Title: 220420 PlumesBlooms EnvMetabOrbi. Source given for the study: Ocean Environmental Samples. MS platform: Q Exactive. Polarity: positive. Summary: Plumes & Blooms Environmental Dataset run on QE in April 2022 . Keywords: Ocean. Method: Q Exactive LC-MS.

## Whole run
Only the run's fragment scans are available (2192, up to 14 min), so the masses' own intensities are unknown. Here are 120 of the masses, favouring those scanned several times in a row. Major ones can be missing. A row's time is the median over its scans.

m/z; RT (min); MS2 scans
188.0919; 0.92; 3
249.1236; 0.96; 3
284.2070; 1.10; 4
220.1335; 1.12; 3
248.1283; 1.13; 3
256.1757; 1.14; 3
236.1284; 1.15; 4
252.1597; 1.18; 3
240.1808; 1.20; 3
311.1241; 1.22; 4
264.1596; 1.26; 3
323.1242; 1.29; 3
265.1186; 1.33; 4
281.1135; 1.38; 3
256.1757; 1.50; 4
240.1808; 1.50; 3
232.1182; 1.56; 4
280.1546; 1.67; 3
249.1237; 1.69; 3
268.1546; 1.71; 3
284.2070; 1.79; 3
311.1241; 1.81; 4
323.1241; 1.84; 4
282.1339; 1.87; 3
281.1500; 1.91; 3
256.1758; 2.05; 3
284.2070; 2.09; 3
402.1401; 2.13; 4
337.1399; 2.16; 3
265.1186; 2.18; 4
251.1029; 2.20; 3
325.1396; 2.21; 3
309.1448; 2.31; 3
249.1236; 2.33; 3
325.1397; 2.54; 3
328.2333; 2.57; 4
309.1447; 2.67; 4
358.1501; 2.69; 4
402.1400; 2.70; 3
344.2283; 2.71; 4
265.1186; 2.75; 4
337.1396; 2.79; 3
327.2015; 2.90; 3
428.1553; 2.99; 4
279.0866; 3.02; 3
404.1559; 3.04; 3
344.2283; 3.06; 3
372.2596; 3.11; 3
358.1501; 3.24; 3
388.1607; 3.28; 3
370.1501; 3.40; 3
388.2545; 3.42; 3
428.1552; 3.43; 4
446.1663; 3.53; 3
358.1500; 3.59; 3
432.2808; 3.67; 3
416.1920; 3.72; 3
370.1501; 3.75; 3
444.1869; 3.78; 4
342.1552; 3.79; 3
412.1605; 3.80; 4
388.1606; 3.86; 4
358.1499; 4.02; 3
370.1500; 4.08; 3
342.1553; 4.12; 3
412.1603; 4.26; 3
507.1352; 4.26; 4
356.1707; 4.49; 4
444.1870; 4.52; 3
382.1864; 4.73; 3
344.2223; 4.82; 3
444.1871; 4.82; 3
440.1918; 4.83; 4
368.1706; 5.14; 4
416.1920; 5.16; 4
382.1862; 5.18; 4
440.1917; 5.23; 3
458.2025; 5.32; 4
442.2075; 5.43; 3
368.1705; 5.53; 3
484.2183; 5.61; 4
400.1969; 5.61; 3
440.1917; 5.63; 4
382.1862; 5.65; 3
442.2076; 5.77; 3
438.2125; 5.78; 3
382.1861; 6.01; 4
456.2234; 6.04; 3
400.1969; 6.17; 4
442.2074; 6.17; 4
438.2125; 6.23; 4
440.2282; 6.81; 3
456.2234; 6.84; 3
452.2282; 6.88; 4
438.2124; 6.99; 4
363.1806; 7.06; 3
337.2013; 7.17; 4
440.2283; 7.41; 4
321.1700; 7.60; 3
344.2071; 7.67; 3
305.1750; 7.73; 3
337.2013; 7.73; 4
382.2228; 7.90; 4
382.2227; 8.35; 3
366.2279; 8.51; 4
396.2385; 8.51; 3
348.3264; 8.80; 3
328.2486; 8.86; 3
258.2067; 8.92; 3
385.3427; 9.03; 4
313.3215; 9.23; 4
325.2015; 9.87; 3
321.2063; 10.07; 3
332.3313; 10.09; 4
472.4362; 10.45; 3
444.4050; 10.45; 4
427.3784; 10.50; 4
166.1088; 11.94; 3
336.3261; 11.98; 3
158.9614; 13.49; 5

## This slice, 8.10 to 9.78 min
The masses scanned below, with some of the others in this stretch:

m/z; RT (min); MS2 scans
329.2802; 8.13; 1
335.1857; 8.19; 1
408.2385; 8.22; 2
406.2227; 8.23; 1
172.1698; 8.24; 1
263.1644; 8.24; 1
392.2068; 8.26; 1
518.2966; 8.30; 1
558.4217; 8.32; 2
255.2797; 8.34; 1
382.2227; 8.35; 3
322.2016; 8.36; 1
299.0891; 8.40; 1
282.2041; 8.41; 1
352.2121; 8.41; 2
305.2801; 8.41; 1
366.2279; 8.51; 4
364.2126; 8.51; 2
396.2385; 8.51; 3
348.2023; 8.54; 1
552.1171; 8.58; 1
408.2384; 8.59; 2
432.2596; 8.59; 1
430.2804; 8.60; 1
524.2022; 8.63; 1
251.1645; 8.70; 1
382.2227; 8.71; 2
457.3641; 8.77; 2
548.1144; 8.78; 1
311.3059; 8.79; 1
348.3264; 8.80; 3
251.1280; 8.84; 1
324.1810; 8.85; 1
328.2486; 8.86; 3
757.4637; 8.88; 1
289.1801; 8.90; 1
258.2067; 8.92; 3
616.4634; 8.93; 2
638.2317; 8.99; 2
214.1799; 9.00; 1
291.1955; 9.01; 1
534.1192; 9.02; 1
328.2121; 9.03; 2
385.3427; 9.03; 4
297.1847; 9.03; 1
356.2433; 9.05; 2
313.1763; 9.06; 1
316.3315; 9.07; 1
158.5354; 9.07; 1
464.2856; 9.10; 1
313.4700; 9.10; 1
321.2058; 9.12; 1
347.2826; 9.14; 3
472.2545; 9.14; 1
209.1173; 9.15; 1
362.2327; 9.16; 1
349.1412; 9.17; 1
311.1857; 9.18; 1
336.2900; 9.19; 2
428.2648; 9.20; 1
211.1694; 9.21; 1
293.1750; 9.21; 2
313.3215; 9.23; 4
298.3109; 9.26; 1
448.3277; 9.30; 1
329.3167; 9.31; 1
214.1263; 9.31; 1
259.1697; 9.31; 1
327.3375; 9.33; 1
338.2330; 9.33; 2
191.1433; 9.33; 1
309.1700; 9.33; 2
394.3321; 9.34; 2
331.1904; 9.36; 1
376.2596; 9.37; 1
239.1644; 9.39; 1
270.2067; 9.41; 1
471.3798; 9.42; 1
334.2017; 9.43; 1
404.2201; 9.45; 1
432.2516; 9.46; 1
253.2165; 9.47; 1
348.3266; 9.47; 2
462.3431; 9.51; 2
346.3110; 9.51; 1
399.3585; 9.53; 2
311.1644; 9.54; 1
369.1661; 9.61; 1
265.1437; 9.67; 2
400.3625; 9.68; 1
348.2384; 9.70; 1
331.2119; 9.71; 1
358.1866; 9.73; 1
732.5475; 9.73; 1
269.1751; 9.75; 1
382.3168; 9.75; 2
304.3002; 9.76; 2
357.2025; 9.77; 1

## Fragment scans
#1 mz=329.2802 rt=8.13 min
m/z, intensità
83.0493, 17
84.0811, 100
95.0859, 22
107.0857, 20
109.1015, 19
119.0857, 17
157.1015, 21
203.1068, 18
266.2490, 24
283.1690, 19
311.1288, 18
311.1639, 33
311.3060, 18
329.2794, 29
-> [M+H]+ of C18H36N2O3; a weak lead is Lauroyl Lysine, CCCCCCCCCCCC(=O)NCCCCC(N)C(=O)O or something close to it. This scan alone may not settle the call.
Assigned peaks:
- 83.0493: C5H7O+
- 84.0811: C5H10N+
- 95.0859: C7H11+
- 107.0857: C8H11+
- 109.1015: C8H13+
- 119.0857: C9H11+
- 157.1015: C12H13+
- 266.2490: C17H32NO+ loss of CH5NO2
- 329.2794: C18H37N2O3+ precursor

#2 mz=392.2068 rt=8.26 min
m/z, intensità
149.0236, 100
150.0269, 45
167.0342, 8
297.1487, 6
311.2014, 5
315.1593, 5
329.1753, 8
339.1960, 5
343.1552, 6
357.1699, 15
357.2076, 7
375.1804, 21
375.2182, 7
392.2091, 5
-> C21H30NO6+; most likely C21H26O6 as [M+NH4]+. No structure assigned.
Assigned peaks:
- 149.0236: C8H5O3+
- 167.0342: C8H7O4+
- 297.1487: C19H21O3+
- 315.1593: C19H23O4+ loss of C2H7NO2
- 329.1753: C20H25O4+ loss of CH5NO2
- 343.1552: C20H23O5+
- 357.1699: C21H25O5+ loss of H2O + NH3
- 375.1804: C21H27O6+ loss of NH3
- 392.2091: C21H30NO6+ precursor

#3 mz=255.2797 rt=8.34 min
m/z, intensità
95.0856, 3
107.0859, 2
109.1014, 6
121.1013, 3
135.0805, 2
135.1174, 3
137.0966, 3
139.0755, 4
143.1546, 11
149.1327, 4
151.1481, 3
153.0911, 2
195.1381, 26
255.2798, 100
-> By mass alone: 143.1546 C8H19N2+.

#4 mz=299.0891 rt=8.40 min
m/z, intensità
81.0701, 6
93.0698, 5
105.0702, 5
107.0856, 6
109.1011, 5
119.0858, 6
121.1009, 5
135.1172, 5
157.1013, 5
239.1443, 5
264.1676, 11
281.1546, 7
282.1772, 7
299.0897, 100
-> C15H16NaO5+; most likely C15H16O5 as [M+Na]+. No structure assigned. This ion alone may not settle the call.
Assigned peaks:
- 81.0701: C6H9+
- 93.0698: C7H9+
- 105.0702: C8H9+
- 107.0856: C8H11+
- 109.1011: C8H13+
- 119.0858: C9H11+
- 121.1009: C9H13+
- 157.1013: C12H13+
- 299.0897: C15H16NaO5+ precursor

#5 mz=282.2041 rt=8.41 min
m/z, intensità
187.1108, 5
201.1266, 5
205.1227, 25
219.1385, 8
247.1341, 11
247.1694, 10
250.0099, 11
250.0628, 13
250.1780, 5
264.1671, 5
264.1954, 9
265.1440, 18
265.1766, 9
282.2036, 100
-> Ion formula probably C14H29NNaO3+. This ion alone may not settle the call.

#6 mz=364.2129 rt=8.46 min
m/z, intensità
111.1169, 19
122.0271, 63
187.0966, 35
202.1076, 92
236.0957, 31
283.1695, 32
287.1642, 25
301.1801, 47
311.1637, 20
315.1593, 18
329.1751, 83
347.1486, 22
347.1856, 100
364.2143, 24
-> Ion formula probably C20H30NO5+. This ion alone may not settle the call.
Assigned peaks:
- 111.1169: C8H15+
- 187.0966: C9H15O4+
- 202.1076: C9H16NO4+
- 283.1695: C19H23O2+
- 287.1642: C18H23O3+ loss of C2H7NO2
- 301.1801: C19H25O3+ loss of CH5NO2
- 315.1593: C19H23O4+
- 329.1751: C20H25O4+ loss of H2O + NH3
- 347.1856: C20H27O5+ loss of NH3
- 364.2143: C20H30NO5+ precursor

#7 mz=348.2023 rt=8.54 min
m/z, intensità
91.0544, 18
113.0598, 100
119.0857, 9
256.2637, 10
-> C16H30NO7+; most likely C16H26O7 as [M+NH4]+. No structure assigned.
Assigned peaks:
- 91.0544: C7H7+
- 113.0598: C6H9O2+
- 119.0857: C9H11+
Structure candidates for C16H26O7 [M+NH4]+, most likely first:
- Tetraethylene glycol dimethacrylate, C=C(C)C(=O)OCCOCCOCCOCCOC(=O)C(=C)C (51%)
- none of these (49%)

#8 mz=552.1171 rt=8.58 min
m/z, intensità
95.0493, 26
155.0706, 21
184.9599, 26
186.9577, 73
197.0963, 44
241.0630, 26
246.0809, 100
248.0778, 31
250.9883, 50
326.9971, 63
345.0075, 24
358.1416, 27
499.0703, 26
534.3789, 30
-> By mass alone: 155.0706 C8H11O3+, 95.0493 C6H7O+.

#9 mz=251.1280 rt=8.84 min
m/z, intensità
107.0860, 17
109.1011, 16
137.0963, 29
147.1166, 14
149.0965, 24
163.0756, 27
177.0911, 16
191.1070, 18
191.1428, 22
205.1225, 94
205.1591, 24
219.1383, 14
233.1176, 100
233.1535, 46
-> C14H19O4+; most likely C14H18O4 as [M+H]+. No structure assigned.
Assigned peaks:
- 107.0860: C8H11+
- 109.1011: C8H13+
- 137.0963: C9H13O+
- 147.1166: C11H15+
- 149.0965: C10H13O+
- 163.0756: C10H11O2+ loss of C4H8O2
- 177.0911: C11H13O2+ loss of C3H6O2
- 191.1070: C12H15O2+ loss of C2H4O2
- 205.1225: C13H17O2+ loss of CH2O2
- 233.1176: C14H17O3+ loss of H2O

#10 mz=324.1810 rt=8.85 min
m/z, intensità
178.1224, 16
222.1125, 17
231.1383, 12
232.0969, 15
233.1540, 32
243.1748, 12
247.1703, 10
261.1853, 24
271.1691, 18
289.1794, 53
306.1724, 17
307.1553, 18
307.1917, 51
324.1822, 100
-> Ion formula probably C17H26NO5+.
Assigned peaks:
- 178.1224: C11H16NO+
- 222.1125: C12H16NO3+
- 231.1383: C15H19O2+ loss of C2H7NO3
- 233.1540: C15H21O2+ loss of C2H5NO3
- 247.1703: C16H23O2+ loss of CH3NO3
- 307.1553: C17H23O5+ loss of NH3
- 324.1822: C17H26NO5+ precursor

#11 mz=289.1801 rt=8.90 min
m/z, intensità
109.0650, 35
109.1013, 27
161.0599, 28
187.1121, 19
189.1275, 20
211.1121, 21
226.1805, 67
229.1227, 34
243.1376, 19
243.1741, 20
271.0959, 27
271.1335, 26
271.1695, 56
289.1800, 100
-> Ion formula C18H25O3+; adduct and structure open.
Assigned peaks:
- 109.0650: C7H9O+
- 109.1013: C8H13+
- 161.0599: C10H9O2+
- 187.1121: C13H15O+
- 189.1275: C13H17O+
- 211.1121: C15H15O+
- 229.1227: C15H17O2+ loss of C3H8O
- 243.1376: C16H19O2+ loss of C2H6O
- 243.1741: C17H23O+ loss of CH2O2
- 271.1695: C18H23O2+ loss of H2O
- 289.1800: C18H25O3+ precursor
Structure candidates for C18H24O3 [M+H]+, most likely first:
- CC(C=CC1(O)C(C)=C(C2CC2)C(=O)CC1(C)C)=CC=O (8%)
- Hynapene B, CC1=C(C=CC=CC(=O)O)C2C(C)CC(C)CC2CC1=O (3%)
- CC(=O)C=CC=C(C)C=CC1=C(C)C(=O)C(O)CC1(C)C (3%)
- none of these (86%)

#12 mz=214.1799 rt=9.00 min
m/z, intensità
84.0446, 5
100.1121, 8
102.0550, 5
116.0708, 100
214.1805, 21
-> [M+H]+ of C12H23NO2; a weak lead is 1-heptan-2-ylpyrrolidine-2-carboxylic acid, CCCCCC(C)N1CCCC1C(=O)O or something close to it.
Assigned peaks:
- 84.0446: C4H6NO+
- 100.1121: C6H14N+
- 102.0550: C4H8NO2+
- 116.0708: C5H10NO2+ loss of C7H14
- 214.1805: C12H24NO2+ precursor
Structure candidates for C12H23NO2 [M+H]+, most likely first:
- 1-heptan-2-ylpyrrolidine-2-carboxylic acid, CCCCCC(C)N1CCCC1C(=O)O (38%)
- none of these (62%)

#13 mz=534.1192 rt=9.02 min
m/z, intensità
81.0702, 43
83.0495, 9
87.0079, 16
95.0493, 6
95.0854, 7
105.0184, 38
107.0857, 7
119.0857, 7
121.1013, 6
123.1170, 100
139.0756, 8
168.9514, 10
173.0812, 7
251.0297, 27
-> Candidate ion formulas, none certain: C31H20NO8+ 0.60. The first would be C31H19NO8 as [M+H]+. Under C31H20NO8+: peaks explained: 105.0184 C3H5O4+, 95.0493 C6H7O+, 87.0079 C3H3O3+, 83.0495 C5H7O+.

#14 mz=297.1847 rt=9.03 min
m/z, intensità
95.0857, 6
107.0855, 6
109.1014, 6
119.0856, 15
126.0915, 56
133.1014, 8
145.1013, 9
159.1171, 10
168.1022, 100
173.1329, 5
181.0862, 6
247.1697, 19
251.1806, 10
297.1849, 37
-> Ion formula C20H25O2+; adduct and structure open. Much of the strong signal is not assigned to this ion.

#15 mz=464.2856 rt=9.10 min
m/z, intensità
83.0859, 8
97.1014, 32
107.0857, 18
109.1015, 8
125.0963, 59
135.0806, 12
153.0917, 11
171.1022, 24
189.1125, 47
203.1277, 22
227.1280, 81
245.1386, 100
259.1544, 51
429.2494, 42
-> C22H42NO9+; most likely C22H38O9 as [M+NH4]+. No structure assigned.
Assigned peaks:
- 83.0859: C6H11+
- 97.1014: C7H13+
- 107.0857: C8H11+
- 109.1015: C8H13+
- 125.0963: C8H13O+
- 135.0806: C9H11O+
- 153.0917: C9H13O2+
- 171.1022: C9H15O3+
- 189.1125: C9H17O4+
- 203.1277: C10H19O4+
- 227.1280: C12H19O4+
- 245.1386: C12H21O5+
- 259.1544: C13H23O5+
- 429.2494: C22H37O8+ loss of H2O + NH3
Structure candidates for C22H38O9 [M+NH4]+, most likely first:
- COC(=O)CCCCCCCC(=O)OCC(O)COC(=O)CCCCCCCC(=O)O (in silico) (5%)
- COC(=O)CCCCCCCC(=O)OC(CO)COC(=O)CCCCCCCC(=O)O (in silico) (4%)
- COC(=O)CCCCCCCC(=O)OCC(CO)OC(=O)CCCCCCCC(=O)O (in silico) (4%)
- none of these (87%)

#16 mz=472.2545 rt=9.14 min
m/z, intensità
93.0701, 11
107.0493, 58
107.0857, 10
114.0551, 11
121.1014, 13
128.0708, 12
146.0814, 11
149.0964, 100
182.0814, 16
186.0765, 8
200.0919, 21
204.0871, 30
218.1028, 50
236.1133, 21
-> Ion formula probably C23H38NO9+.
Assigned peaks:
- 93.0701: C7H9+
- 107.0493: C7H7O+
- 107.0857: C8H11+
- 114.0551: C5H8NO2+
- 121.1014: C9H13+
- 128.0708: C6H10NO2+
- 146.0814: C6H12NO3+
- 149.0964: C10H13O+
- 182.0814: C9H12NO3+
- 186.0765: C8H12NO4+
- 200.0919: C9H14NO4+
- 204.0871: C8H14NO5+
- 218.1028: C9H16NO5+
- 236.1133: C9H18NO6+

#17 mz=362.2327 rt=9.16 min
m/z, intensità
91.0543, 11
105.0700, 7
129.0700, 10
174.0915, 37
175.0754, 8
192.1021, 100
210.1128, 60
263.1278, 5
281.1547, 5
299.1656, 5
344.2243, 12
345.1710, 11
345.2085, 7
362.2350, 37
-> Ion formula C21H32NO4+; adduct and structure open.
Assigned peaks:
- 91.0543: C7H7+
- 105.0700: C8H9+
- 129.0700: C10H9+
- 174.0915: C11H12NO+
- 175.0754: C11H11O2+
- 192.1021: C11H14NO2+
- 210.1128: C11H16NO3+
- 263.1278: C15H19O4+ loss of C6H13N
- 281.1547: C19H21O2+
- 299.1656: C19H23O3+
- 362.2350: C21H32NO4+ precursor

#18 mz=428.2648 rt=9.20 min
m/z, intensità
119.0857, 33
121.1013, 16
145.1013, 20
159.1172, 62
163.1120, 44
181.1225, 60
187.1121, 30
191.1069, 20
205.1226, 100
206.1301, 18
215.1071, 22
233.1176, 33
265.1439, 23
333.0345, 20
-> C22H38NO7+; most likely C22H34O7 as [M+NH4]+. No structure assigned.
Assigned peaks:
- 119.0857: C9H11+
- 121.1013: C9H13+
- 145.1013: C11H13+
- 159.1172: C12H15+
- 163.1120: C11H15O+
- 181.1225: C11H17O2+
- 187.1121: C13H15O+
- 191.1069: C12H15O2+
- 205.1226: C13H17O2+
- 206.1301: C13H18O2+•
- 215.1071: C14H15O2+
- 233.1176: C14H17O3+
- 265.1439: C15H21O4+

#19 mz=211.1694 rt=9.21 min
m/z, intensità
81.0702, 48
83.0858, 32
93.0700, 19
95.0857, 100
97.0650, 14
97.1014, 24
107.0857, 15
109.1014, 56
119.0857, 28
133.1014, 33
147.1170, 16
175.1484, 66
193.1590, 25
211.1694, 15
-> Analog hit: 3-hydroxylauric acid | CCCCCCCCCC(O)CC(=O)O | [M+H-H2O]+ | delta +12.0000 | +C. That gives C13H23O2+. The link is tentative.
Assigned peaks:
- 81.0702: C6H9+
- 83.0858: C6H11+
- 93.0700: C7H9+
- 95.0857: C7H11+
- 97.0650: C6H9O+
- 97.1014: C7H13+
- 107.0857: C8H11+
- 109.1014: C8H13+
- 133.1014: C10H13+
- 147.1170: C11H15+
- 175.1484: C13H19+ loss of 2 H2O
- 193.1590: C13H21O+ loss of H2O
- 211.1694: C13H23O2+ precursor

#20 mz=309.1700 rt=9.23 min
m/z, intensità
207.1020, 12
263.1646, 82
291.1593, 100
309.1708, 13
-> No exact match. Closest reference: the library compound, CC(C(=O)O)=C1CCC2(C)CCC(O)C(C)C2C1=O ([M+H]+ 267.1591), shifted by +42.0106 (+C2H2O). Likely C17H24O5, observed as [M+H]+. The formula is firmer than the structure.
Assigned peaks:
- 263.1646: C16H23O3+ loss of CH2O2
- 291.1593: C17H23O4+ loss of H2O
- 309.1708: C17H25O5+ precursor

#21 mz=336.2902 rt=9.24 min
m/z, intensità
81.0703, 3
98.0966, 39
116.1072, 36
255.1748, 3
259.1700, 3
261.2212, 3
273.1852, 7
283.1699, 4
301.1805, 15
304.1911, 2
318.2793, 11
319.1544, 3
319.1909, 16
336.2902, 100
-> C21H38NO2+; most likely C21H37NO2 as [M+H]+. No structure assigned.
Assigned peaks:
- 81.0703: C6H9+
- 98.0966: C6H12N+
- 116.1072: C6H14NO+
- 261.2212: C18H29O+ loss of C3H9NO
- 318.2793: C21H36NO+ loss of H2O
- 336.2902: C21H38NO2+ precursor

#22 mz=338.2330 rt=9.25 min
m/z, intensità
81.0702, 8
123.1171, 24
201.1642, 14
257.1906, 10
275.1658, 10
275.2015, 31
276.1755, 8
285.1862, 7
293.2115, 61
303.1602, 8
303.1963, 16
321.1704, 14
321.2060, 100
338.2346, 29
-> C19H32NO4+; most likely C19H28O4 as [M+NH4]+. No structure assigned.
Assigned peaks:
- 81.0702: C6H9+
- 123.1171: C9H15+
- 201.1642: C15H21+
- 257.1906: C18H25O+
- 275.2015: C18H27O2+ loss of CH5NO2
- 285.1862: C19H25O2+ loss of 2 H2O + NH3
- 293.2115: C18H29O3+ loss of CH3NO
- 303.1963: C19H27O3+ loss of H2O + NH3
- 321.2060: C19H29O4+ loss of NH3
- 338.2346: C19H32NO4+ precursor

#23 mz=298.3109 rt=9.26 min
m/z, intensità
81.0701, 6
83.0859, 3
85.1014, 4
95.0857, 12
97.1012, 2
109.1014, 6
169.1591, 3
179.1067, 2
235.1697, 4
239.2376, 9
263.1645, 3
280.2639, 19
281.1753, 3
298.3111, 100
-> Ion formula probably C19H40NO+.
Assigned peaks:
- 81.0701: C6H9+
- 83.0859: C6H11+
- 85.1014: C6H13+
- 95.0857: C7H11+
- 97.1012: C7H13+
- 109.1014: C8H13+
- 169.1591: C11H21O+
- 239.2376: C16H31O+ loss of C3H9N
- 298.3111: C19H40NO+ precursor

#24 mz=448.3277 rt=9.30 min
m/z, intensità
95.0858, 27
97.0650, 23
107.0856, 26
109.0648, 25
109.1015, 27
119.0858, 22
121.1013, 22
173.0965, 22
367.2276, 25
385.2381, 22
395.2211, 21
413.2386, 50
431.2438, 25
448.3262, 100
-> By mass alone: 121.1013 C9H13+, 119.0858 C9H11+, 109.1015 C8H13+, 109.0648 C7H9O+, 107.0856 C8H11+, 97.0650 C6H9O+, 95.0858 C7H11+.

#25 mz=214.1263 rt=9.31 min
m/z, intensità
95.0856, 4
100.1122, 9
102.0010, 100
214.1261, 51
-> Ion formula C11H20NOS+; adduct and structure open.
Assigned peaks:
- 95.0856: C7H11+
- 100.1122: C6H14N+
- 102.0010: C3H4NOS+
- 214.1261: C11H20NOS+ precursor

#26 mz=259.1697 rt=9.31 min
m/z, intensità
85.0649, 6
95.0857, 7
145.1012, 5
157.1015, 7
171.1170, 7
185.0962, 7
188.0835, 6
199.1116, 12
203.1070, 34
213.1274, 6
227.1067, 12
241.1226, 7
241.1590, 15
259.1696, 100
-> Ion formula C17H23O2+; adduct and structure open.
Assigned peaks:
- 85.0649: C5H9O+
- 95.0857: C7H11+
- 145.1012: C11H13+
- 157.1015: C12H13+
- 171.1170: C13H15+ loss of C4H8O2
- 185.0962: C13H13O+ loss of C4H10O
- 188.0835: C12H12O2+•
- 199.1116: C14H15O+ loss of C3H8O
- 203.1070: C13H15O2+ loss of C4H8
- 213.1274: C15H17O+ loss of C2H6O
- 241.1590: C17H21O+ loss of H2O
- 259.1696: C17H23O2+ precursor

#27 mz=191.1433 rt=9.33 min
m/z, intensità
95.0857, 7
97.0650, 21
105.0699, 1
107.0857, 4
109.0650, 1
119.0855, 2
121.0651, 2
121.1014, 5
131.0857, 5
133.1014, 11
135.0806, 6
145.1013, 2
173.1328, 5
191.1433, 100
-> Ion formula C13H19O+; adduct and structure open.
Assigned peaks:
- 95.0857: C7H11+ loss of C6H8O
- 97.0650: C6H9O+ loss of C7H10
- 105.0699: C8H9+ loss of C5H10O
- 107.0857: C8H11+ loss of C5H8O
- 109.0650: C7H9O+ loss of C6H10
- 119.0855: C9H11+ loss of C4H8O
- 121.0651: C8H9O+ loss of C5H10
- 121.1014: C9H13+ loss of C4H6O
- 131.0857: C10H11+ loss of C3H8O
- 133.1014: C10H13+ loss of C3H6O
- 135.0806: C9H11O+ loss of C4H8
- 145.1013: C11H13+ loss of C2H6O
- 173.1328: C13H17+ loss of H2O
- 191.1433: C13H19O+ precursor

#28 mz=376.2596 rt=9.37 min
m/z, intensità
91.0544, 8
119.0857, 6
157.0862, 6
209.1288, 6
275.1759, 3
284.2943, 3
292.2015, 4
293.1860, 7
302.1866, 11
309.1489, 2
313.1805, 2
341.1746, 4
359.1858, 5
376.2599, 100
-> Ion formula probably C21H34N3O3+.
Assigned peaks:
- 91.0544: C7H7+
- 119.0857: C9H11+
- 157.0862: C8H13O3+
- 209.1288: C11H17N2O2+
- 275.1759: C16H23N2O2+
- 292.2015: C16H26N3O2+ loss of C5H8O
- 293.1860: C16H25N2O3+ loss of C5H9N
- 302.1866: C17H24N3O2+ loss of C4H10O
- 376.2599: C21H34N3O3+ precursor
Structure candidates for C21H33N3O3 [M+H]+, most likely first:
- 16-[(aminocarbonyl)hydrazono]stachan-18-oic acid, CC12CCC3C(CCC4C(C)(C(=O)O)CCCC34C)(CC1=NNC(N)=O)C2 (20%)
- none of these (80%)

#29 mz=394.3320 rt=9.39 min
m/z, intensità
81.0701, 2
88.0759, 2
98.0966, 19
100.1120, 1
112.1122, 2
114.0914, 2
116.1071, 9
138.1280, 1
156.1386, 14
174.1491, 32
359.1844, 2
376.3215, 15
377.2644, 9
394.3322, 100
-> C24H44NO3+; most likely C24H43NO3 as [M+H]+. No structure assigned.
Assigned peaks:
- 81.0701: C6H9+
- 88.0759: C4H10NO+
- 98.0966: C6H12N+
- 100.1120: C6H14N+
- 112.1122: C7H14N+
- 114.0914: C6H12NO+
- 116.1071: C6H14NO+
- 138.1280: C9H16N+
- 156.1386: C9H18NO+
- 174.1491: C9H20NO2+
- 376.3215: C24H42NO2+ loss of H2O
- 394.3322: C24H44NO3+ precursor

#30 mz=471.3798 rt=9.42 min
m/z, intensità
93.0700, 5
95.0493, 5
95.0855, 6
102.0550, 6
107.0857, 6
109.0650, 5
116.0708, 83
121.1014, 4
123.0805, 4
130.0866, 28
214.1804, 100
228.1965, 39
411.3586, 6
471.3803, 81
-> C26H51N2O5+; most likely C26H50N2O5 as [M+H]+. No structure assigned. Class: Carboxylic acids and derivatives.
Assigned peaks:
- 93.0700: C7H9+
- 95.0493: C6H7O+
- 95.0855: C7H11+
- 102.0550: C4H8NO2+
- 107.0857: C8H11+
- 109.0650: C7H9O+
- 116.0708: C5H10NO2+
- 121.1014: C9H13+
- 123.0805: C8H11O+
- 130.0866: C6H12NO2+
- 214.1804: C12H24NO2+
- 228.1965: C13H26NO2+
- 411.3586: C24H47N2O3+ loss of C2H4O2
- 471.3803: C26H51N2O5+ precursor

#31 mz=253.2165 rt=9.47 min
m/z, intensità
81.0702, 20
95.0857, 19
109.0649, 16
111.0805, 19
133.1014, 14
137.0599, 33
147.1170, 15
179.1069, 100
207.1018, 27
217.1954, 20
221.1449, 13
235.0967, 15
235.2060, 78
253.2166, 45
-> Ion formula probably C16H29O2+.
Assigned peaks:
- 81.0702: C6H9+
- 95.0857: C7H11+
- 109.0649: C7H9O+
- 111.0805: C7H11O+
- 133.1014: C10H13+
- 217.1954: C16H25+ loss of 2 H2O
- 235.2060: C16H27O+ loss of H2O
- 253.2166: C16H29O2+ precursor

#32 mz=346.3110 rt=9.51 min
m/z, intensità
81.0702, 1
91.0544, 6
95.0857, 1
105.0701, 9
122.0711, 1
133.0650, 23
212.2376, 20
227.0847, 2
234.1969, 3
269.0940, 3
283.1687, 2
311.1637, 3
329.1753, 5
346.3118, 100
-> C23H40NO+; most likely C23H40NO as [M]+. No structure assigned.
Assigned peaks:
- 81.0702: C6H9+
- 91.0544: C7H7+
- 95.0857: C7H11+
- 105.0701: C8H9+
- 133.0650: C9H9O+
- 212.2376: C14H30N+
- 346.3118: C23H40NO+ precursor

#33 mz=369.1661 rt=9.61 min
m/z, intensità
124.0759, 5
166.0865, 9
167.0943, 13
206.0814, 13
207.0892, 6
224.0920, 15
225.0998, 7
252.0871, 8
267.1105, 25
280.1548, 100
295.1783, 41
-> Candidate ion formulas, none certain: C17H25N2O7+ 0.66. The first would be C17H24N2O7 as [M+H]+. Under C17H25N2O7+: fragments: 280.1548 C15H22NO4+, 252.0871 C12H14NO5+, 224.0920 C11H14NO4+, 206.0814 C11H12NO3+, 166.0865 C9H12NO2+, 124.0759 C7H10NO+.

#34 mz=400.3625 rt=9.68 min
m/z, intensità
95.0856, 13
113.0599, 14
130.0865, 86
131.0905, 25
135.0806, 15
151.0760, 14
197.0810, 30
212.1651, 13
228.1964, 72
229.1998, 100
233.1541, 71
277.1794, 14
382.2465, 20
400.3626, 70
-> By mass alone: 151.0760 C9H11O2+, 135.0806 C9H11O+, 130.0865 C6H12NO2+, 113.0599 C6H9O2+, 95.0856 C7H11+.

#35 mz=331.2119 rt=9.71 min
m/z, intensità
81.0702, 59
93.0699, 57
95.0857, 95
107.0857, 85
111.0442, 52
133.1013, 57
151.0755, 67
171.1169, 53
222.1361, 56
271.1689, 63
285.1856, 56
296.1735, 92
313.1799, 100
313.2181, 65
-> Ion formula probably C17H31O6+.
Assigned peaks:
- 81.0702: C6H9+
- 93.0699: C7H9+
- 95.0857: C7H11+
- 107.0857: C8H11+
- 111.0442: C6H7O2+
- 133.1013: C10H13+
- 151.0755: C9H11O2+
- 171.1169: C13H15+

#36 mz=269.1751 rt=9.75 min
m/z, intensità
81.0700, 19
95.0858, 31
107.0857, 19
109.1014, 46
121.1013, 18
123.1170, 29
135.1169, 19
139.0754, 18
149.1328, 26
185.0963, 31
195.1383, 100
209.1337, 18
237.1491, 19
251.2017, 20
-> C15H25O4+; most likely C15H24O4 as [M+H]+. No structure assigned.
Assigned peaks:
- 81.0700: C6H9+
- 95.0858: C7H11+
- 107.0857: C8H11+
- 109.1014: C8H13+
- 121.1013: C9H13+
- 123.1170: C9H15+
- 135.1169: C10H15+
- 139.0754: C8H11O2+
- 149.1328: C11H17+
- 185.0963: C13H13O+
- 195.1383: C12H19O2+ loss of C3H6O2
- 237.1491: C14H21O3+ loss of CH4O

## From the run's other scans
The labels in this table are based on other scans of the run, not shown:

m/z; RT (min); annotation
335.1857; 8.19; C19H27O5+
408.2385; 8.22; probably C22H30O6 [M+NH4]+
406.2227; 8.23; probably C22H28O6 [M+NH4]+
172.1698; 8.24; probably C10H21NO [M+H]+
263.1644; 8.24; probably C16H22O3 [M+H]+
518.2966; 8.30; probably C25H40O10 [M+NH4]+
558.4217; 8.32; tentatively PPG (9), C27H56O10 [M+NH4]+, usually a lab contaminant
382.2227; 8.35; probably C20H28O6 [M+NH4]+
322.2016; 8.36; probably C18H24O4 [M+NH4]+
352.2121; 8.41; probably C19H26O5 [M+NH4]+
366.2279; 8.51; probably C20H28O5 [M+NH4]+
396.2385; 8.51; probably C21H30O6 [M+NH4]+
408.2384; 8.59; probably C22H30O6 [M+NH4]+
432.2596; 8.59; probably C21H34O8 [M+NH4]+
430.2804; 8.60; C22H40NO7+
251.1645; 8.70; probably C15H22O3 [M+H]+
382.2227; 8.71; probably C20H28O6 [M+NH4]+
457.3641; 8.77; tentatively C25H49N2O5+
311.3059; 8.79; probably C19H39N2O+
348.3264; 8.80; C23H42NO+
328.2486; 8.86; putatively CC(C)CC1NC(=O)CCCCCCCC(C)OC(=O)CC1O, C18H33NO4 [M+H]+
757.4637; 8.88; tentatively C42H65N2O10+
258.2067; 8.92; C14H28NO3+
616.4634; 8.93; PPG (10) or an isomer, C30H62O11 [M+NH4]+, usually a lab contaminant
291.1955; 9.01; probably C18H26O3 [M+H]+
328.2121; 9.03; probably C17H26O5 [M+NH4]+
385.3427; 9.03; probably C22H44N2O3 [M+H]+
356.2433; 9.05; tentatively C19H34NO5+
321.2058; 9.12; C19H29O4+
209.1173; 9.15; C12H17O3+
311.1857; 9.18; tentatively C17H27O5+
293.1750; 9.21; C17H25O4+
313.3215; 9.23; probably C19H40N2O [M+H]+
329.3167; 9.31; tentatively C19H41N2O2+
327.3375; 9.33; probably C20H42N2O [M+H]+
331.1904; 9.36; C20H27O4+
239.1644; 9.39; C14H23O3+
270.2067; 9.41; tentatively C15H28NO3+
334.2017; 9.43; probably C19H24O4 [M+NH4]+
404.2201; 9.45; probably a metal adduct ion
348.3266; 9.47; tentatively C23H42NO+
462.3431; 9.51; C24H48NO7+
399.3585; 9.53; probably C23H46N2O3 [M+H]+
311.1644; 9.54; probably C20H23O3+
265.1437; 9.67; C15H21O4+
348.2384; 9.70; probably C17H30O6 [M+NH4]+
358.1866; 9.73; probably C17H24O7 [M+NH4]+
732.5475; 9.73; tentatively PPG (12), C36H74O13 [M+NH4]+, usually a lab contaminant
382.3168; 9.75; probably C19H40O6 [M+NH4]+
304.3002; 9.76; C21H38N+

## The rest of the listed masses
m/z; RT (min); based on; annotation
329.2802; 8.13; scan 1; tentatively Lauroyl Lysine or an isomer, C18H36N2O3 [M+H]+
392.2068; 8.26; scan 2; probably C21H26O6 [M+NH4]+
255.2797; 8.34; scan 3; no label
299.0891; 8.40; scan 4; probably C15H16O5 [M+Na]+
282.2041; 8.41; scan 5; tentatively C14H29NNaO3+
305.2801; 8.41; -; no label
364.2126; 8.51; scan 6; tentatively C20H30NO5+
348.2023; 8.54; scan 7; probably C16H26O7 [M+NH4]+
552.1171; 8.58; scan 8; no label
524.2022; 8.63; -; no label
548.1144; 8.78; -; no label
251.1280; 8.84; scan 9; probably C14H18O4 [M+H]+
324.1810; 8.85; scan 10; tentatively C17H26NO5+
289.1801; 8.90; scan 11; C18H25O3+
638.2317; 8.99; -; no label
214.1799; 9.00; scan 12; tentatively 1-heptan-2-ylpyrrolidine-2-carboxylic acid or an isomer, C12H23NO2 [M+H]+
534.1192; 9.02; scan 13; no label
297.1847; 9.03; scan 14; probably C20H25O2+ (the spectrum may be mixed)
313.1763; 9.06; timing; probably [M+Na]+ of the molecule that gives 291.1955 (C18H26O3)
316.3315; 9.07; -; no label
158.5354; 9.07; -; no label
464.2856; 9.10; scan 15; probably C22H38O9 [M+NH4]+
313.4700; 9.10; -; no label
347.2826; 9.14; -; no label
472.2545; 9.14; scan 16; tentatively C23H38NO9+
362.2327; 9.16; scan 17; C21H32NO4+
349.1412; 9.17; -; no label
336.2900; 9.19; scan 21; probably C21H37NO2 [M+H]+
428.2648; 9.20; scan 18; probably C22H34O7 [M+NH4]+
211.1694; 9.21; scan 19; C13H23O2+
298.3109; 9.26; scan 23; tentatively C19H40NO+
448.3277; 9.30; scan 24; no label
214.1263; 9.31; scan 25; C11H20NOS+
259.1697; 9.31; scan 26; C17H23O2+
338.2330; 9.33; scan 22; probably C19H28O4 [M+NH4]+
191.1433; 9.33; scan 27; C13H19O+
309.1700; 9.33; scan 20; probably C17H24O5 [M+H]+
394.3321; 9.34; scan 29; probably C24H43NO3 [M+H]+
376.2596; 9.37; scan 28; tentatively C21H34N3O3+
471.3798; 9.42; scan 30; probably C26H50N2O5 [M+H]+
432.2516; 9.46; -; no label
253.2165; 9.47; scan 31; tentatively C16H29O2+
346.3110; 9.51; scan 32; probably C23H40NO [M]+
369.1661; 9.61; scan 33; no label
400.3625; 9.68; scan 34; no label
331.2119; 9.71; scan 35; tentatively C17H31O6+
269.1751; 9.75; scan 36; probably C15H24O4 [M+H]+
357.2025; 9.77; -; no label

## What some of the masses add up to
- At 9.01 min, 2 masses probably come from one molecule, C18H26O3: 291.1955 [M+H]+ and 313.1763 [M+Na]+.